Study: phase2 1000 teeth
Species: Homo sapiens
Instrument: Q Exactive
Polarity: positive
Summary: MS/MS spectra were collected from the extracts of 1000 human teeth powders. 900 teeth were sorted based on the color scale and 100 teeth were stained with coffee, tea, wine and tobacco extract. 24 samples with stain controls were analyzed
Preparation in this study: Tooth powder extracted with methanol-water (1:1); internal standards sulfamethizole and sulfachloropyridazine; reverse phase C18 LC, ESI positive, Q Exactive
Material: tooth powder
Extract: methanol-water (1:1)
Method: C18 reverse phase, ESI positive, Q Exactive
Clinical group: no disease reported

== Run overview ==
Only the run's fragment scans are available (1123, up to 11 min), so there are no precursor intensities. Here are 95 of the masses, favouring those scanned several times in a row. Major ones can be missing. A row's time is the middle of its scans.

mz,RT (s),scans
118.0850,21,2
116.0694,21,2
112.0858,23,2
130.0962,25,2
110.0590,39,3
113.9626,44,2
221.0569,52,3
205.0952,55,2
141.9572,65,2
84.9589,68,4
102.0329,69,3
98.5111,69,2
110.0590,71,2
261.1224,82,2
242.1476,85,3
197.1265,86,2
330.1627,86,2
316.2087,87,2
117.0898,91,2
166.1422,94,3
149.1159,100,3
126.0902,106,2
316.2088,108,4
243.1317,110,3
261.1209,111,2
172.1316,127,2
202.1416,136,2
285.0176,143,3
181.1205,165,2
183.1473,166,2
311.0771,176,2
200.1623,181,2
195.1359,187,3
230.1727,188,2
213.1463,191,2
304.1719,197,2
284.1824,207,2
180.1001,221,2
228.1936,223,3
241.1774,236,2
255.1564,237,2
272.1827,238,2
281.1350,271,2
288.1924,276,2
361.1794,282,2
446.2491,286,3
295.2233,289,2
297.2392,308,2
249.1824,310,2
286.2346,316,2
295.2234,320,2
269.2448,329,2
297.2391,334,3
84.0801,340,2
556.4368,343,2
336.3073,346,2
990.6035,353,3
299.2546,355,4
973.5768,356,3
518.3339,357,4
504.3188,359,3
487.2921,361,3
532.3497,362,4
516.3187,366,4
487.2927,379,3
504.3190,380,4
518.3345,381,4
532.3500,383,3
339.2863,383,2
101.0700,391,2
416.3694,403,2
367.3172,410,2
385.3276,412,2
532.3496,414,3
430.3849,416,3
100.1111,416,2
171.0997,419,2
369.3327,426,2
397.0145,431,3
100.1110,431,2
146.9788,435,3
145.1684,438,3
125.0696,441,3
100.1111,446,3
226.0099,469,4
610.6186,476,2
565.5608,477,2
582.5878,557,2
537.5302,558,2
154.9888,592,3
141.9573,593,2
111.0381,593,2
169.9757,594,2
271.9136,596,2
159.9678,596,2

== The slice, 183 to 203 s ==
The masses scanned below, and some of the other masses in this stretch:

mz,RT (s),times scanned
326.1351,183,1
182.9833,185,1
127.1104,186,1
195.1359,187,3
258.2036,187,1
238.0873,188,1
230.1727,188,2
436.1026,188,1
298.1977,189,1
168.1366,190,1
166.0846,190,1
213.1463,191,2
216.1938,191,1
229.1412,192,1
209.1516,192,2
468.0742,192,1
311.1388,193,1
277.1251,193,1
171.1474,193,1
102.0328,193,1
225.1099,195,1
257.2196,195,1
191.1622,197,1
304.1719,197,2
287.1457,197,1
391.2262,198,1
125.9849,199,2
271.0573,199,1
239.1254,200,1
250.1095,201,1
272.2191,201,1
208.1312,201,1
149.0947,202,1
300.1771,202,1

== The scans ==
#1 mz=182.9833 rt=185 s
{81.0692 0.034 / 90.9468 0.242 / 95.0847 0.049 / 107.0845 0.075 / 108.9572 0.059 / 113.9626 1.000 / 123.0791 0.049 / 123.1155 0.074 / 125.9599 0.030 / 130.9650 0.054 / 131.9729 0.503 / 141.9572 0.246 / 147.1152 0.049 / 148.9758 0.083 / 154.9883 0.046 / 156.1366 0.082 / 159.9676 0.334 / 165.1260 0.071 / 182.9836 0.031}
Likely inorganic or metal-containing ion. Estimated probability 0.80.

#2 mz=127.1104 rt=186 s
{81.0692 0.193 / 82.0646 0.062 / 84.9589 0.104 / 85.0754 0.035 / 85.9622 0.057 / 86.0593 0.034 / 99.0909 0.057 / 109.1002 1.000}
Ion formula C8H15O+; adduct and structure open. Estimated probability 0.99.
Peaks:
  109.1002 C8H13+ loss of H2O
  81.0692 C6H9+ loss of C2H6O

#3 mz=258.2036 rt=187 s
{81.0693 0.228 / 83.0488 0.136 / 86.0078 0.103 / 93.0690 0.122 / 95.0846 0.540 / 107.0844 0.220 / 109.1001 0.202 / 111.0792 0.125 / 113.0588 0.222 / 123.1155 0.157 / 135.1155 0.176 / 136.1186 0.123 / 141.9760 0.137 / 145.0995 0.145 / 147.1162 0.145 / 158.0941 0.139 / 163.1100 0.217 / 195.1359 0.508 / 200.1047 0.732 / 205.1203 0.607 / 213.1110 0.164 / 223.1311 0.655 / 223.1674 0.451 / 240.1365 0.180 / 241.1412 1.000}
Ion formula C14H28NO3+; adduct and structure open.

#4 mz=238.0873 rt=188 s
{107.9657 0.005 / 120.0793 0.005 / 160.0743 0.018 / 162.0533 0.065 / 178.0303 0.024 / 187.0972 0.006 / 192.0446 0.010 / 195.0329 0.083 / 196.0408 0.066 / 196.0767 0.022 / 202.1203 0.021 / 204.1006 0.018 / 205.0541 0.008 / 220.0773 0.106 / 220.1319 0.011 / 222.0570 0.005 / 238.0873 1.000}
Likely formula C12H15NO2S ([M+H]+, ion C12H16NO2S+). Estimated probability 0.91.
Peaks:
  238.0873 C12H16NO2S+ precursor
  222.0570 C11H12NO2S+ loss of CH4
  220.0773 C12H14NOS+ loss of H2O
  204.1006 C12H14NO2+ loss of H2S
  196.0767 C10H14NOS+ loss of C2H2O
  196.0408 C9H10NO2S+ loss of C3H6
  195.0329 C9H9NO2S+•
  178.0303 C9H8NOS+ loss of C3H8O
  162.0533 C9H8NO2+ loss of C3H8S
  160.0743 C10H10NO+ loss of C2H6OS
  120.0793 C8H10N+ loss of C4H6O2S

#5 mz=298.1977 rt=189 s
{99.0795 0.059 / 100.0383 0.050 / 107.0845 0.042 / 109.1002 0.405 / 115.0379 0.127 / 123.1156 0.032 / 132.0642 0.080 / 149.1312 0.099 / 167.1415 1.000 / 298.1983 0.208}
Tentative composition C16H28NO4+. Estimated probability 0.85.
Peaks:
  298.1983 C16H28NO4+ precursor
  167.1415 C11H19O+ loss of C5H9NO3
  149.1312 C11H17+ loss of C5H11NO4
  132.0642 C5H10NO3+ loss of C11H18O
  115.0379 C5H7O3+ loss of C11H21NO
  109.1002 C8H13+ loss of C8H15NO4
  107.0845 C8H11+ loss of C8H17NO4
  100.0383 C4H6NO2+ loss of C12H22O2
  99.0795 C6H11O+ loss of C10H17NO3

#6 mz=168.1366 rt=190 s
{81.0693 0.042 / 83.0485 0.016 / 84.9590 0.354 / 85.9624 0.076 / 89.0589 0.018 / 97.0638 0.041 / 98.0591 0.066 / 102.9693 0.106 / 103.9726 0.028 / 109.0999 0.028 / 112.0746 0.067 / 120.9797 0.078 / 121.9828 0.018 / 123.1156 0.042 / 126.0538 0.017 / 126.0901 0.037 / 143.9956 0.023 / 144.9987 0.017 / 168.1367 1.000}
Ion formula C10H18NO+; adduct and structure open. This scan alone may not settle the call.

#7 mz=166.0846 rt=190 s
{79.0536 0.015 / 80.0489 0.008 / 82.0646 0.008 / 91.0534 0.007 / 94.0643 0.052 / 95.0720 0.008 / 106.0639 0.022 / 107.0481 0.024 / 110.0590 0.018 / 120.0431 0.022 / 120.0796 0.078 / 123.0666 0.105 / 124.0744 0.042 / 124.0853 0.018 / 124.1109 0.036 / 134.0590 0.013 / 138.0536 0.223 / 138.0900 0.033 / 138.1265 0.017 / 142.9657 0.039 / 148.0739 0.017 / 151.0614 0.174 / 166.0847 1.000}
Ion formula C9H12NO2+; adduct and structure open. This scan alone may not settle the call. Estimated probability 0.98.
Peaks:
  166.0847 C9H12NO2+ precursor
  151.0614 C8H9NO2+•
  148.0739 C9H10NO+ loss of H2O
  138.0900 C8H12NO+ loss of CO
  138.0536 C7H8NO2+ loss of C2H4
  134.0590 C8H8NO+ loss of CH4O
  124.0744 C7H10NO+ loss of C2H2O
  123.0666 C7H9NO+•
  120.0796 C8H10N+ loss of CH2O2
  120.0431 C7H6NO+ loss of C2H6O
  110.0590 C6H8NO+ loss of C3H4O
  107.0481 C7H7O+ loss of C2H5NO
  106.0639 C7H8N+ loss of C2H4O2
  94.0643 C6H8N+ loss of C3H4O2
  79.0536 C6H7+ loss of C3H5NO2

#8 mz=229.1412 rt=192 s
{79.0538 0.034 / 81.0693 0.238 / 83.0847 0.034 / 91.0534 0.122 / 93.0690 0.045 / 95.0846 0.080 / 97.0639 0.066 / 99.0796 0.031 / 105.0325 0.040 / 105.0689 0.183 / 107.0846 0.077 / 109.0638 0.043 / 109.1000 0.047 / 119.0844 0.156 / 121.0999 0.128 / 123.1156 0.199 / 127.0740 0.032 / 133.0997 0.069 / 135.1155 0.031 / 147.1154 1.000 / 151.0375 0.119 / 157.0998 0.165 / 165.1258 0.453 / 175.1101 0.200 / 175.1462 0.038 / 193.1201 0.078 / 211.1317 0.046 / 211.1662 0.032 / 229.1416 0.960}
Probably FA 12:2;O2, C12H20O4, as [M+H]+. Estimated probability 0.74.
Peaks:
  229.1416 C12H21O4+ precursor
  211.1317 C12H19O3+ loss of H2O
  193.1201 C12H17O2+ loss of 2 H2O
  175.1101 C12H15O+ loss of 3 H2O
  165.1258 C11H17O+ loss of CH2O2 + H2O
  157.0998 C12H13+
  147.1154 C11H15+
  133.0997 C10H13+
  123.1156 C9H15+ loss of C3H6O4
  121.0999 C9H13+ loss of C3H8O4
  119.0844 C9H11+
  109.1000 C8H13+ loss of C4H8O4
  109.0638 C7H9O+ loss of C5H12O3
  107.0846 C8H11+ loss of C4H10O4
  105.0689 C8H9+
  97.0639 C6H9O+ loss of C6H12O3
  95.0846 C7H11+ loss of C5H10O4
  93.0690 C7H9+ loss of C5H12O4
  91.0534 C7H7+
  81.0693 C6H9+ loss of C6H12O4

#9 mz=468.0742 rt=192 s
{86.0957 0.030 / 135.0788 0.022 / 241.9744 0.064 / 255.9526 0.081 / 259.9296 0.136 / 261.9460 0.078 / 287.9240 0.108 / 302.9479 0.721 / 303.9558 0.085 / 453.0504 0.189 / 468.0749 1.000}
Likely inorganic or metal-containing ion. Estimated probability 0.65.

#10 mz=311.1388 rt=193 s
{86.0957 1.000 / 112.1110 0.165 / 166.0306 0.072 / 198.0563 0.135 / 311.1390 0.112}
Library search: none. Ranked ion formulas (unconfirmed): C15H23N2O3S+ 0.42. Small ions: 112.1110 C7H14N+, 86.0957 C5H12N+. Often a marker: 86.0957 (leucine or isoleucine immonium); isomers are possible.

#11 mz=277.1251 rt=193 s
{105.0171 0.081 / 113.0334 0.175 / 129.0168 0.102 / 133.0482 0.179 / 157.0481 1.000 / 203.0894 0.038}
C12H20O7, seen as [M+H]+; assigned to Triethyl citrate, CCOC(=O)CC(O)(CC(=O)OCC)C(=O)OCC. Estimated probability 0.92. Class: Carboxylic acids and derivatives.
Peaks:
  157.0481 C7H9O4+ loss of C5H12O3
  133.0482 C5H9O4+ loss of C7H12O3
  129.0168 C5H5O4+ loss of C7H16O3
  105.0171 C3H5O4+ loss of C9H16O3
Structure candidates for C12H20O7 [M+H]+, most likely first:
  Triethyl citrate, CCOC(=O)CC(O)(CC(=O)OCC)C(=O)OCC: 92%
  none of these: 8%

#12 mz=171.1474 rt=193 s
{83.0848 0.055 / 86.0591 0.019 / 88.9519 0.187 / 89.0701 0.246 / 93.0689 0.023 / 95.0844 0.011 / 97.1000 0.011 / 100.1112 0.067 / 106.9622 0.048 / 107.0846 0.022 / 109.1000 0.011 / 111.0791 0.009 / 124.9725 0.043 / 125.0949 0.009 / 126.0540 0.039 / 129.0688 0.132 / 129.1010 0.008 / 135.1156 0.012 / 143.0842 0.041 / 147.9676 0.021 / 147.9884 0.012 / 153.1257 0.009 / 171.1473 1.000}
Likely formula C9H18N2O ([M+H]+, ion C9H19N2O+).

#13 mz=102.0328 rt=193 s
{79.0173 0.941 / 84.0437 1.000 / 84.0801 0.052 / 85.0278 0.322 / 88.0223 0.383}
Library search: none. No confident formula.

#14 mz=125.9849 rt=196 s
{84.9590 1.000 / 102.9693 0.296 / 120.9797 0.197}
Reads as calcium adduct ion (CaC3H4NO2+). Estimated probability 0.65.

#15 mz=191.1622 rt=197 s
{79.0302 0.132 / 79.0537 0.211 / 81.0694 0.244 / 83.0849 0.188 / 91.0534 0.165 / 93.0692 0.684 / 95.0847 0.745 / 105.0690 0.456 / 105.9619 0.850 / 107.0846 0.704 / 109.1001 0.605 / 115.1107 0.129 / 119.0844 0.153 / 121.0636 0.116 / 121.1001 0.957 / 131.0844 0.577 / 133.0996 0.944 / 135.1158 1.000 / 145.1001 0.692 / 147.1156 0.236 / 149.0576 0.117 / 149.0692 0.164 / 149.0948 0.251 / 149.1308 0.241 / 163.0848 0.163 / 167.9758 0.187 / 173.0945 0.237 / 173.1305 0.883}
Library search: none. No confident formula. Small ions: 115.1107 C7H15O+.

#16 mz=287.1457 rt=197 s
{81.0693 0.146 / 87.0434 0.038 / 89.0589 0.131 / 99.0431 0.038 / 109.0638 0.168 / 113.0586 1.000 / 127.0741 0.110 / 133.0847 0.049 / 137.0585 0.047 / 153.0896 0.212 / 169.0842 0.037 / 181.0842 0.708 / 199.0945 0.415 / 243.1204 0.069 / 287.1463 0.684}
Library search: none. Ranked ion formulas (unconfirmed): C14H23O6+ 0.76. If right, neutral C14H22O6, [M+H]+. If C14H23O6+: fragments: 243.1204 C12H19O5+, 199.0945 C10H15O4+, 181.0842 C10H13O3+, 153.0896 C9H13O2+, 137.0585 C8H9O2+, 133.0847 C6H13O3+, 127.0741 C7H11O2+, 113.0586 C6H9O2+, 109.0638 C7H9O+, 89.0589 C4H9O2+, 81.0693 C6H9+.

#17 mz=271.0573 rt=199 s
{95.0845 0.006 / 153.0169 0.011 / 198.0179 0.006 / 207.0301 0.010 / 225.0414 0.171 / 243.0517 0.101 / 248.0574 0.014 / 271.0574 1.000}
Likely siloxane background ion. Estimated probability 0.95.

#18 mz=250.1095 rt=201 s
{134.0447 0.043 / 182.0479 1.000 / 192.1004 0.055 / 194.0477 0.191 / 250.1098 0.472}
[M+H]+ of C11H15N5S; best candidate, uncertain: N-(3-methylbut-2-enyl)-2-methylsulfanyl-7H-purin-6-amine, CSc1nc(NCC=C(C)C)c2[nH]cnc2n1. Estimated probability 0.61.
Peaks:
  250.1098 C11H16N5S+ precursor
  194.0477 C7H8N5S+ loss of C4H8
  182.0479 C6H8N5S+ loss of C5H8
  134.0447 C5H4N5+ loss of C6H12S
Structure candidates for C11H15N5S [M+H]+, most likely first:
  N-(3-methylbut-2-enyl)-2-methylsulfanyl-7H-purin-6-amine, CSc1nc(NCC=C(C)C)c2[nH]cnc2n1: 61%
  none of these: 39%

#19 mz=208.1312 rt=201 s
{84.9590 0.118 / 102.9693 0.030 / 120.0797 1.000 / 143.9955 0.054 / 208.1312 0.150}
Tentative composition C12H18NO2+. Estimated probability 0.81.
Peaks:
  208.1312 C12H18NO2+ precursor
  120.0797 C8H10N+ loss of C4H8O2

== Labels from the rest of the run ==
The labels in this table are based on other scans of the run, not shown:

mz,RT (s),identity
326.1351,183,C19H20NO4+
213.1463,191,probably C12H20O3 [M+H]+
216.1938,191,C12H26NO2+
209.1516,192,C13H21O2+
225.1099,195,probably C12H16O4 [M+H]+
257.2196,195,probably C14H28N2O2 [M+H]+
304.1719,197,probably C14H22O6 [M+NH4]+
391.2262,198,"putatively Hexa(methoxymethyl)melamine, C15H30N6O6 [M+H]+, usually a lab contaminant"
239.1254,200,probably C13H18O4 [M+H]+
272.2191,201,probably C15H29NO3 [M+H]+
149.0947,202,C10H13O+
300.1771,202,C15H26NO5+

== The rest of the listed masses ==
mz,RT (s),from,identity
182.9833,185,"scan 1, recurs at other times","probably an inorganic or metal-containing ion (perhaps background, or a peak's tail)"
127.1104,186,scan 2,C8H15O+
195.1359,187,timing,probably [M+H-H2O]+ of the molecule that gives 213.1463 (C12H20O3)
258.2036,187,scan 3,probably C14H28NO3+
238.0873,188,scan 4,probably C12H15NO2S [M+H]+
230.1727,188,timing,probably [M+NH4]+ of the molecule that gives 213.1463 (C12H20O3)
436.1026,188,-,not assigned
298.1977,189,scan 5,tentatively C16H28NO4+
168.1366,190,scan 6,probably C10H18NO+
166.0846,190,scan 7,probably C9H12NO2+
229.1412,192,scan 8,"likely FA 12:2;O2, C12H20O4 [M+H]+"
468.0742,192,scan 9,probably an inorganic or metal-containing ion
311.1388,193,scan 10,not assigned
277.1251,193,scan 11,"Triethyl citrate, C12H20O7 [M+H]+, usually a lab contaminant"
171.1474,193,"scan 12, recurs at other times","probably C9H18N2O [M+H]+ (perhaps background, or a peak's tail)"
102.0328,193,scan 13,not assigned
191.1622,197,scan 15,not assigned
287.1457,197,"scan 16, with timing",probably [M+H]+ of the molecule that gives 304.1719 (C14H22O6)
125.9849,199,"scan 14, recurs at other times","probably a calcium adduct ion (perhaps background, or a peak's tail)"
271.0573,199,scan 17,probably a siloxane background ion
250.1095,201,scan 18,"tentatively N-(3-methylbut-2-enyl)-2-methylsulfanyl-7H-purin-6-amine, C11H15N5S [M+H]+"
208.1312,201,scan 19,tentatively C12H18NO2+

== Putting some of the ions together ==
- At 191 s, 3 masses probably come from one molecule, C12H20O3: 213.1463 [M+H]+, 230.1727 [M+NH4]+ and 195.1359 [M+H-H2O]+.
- At 197 s, 2 masses probably come from one molecule, C14H22O6: 304.1719 [M+NH4]+ and 287.1457 [M+H]+.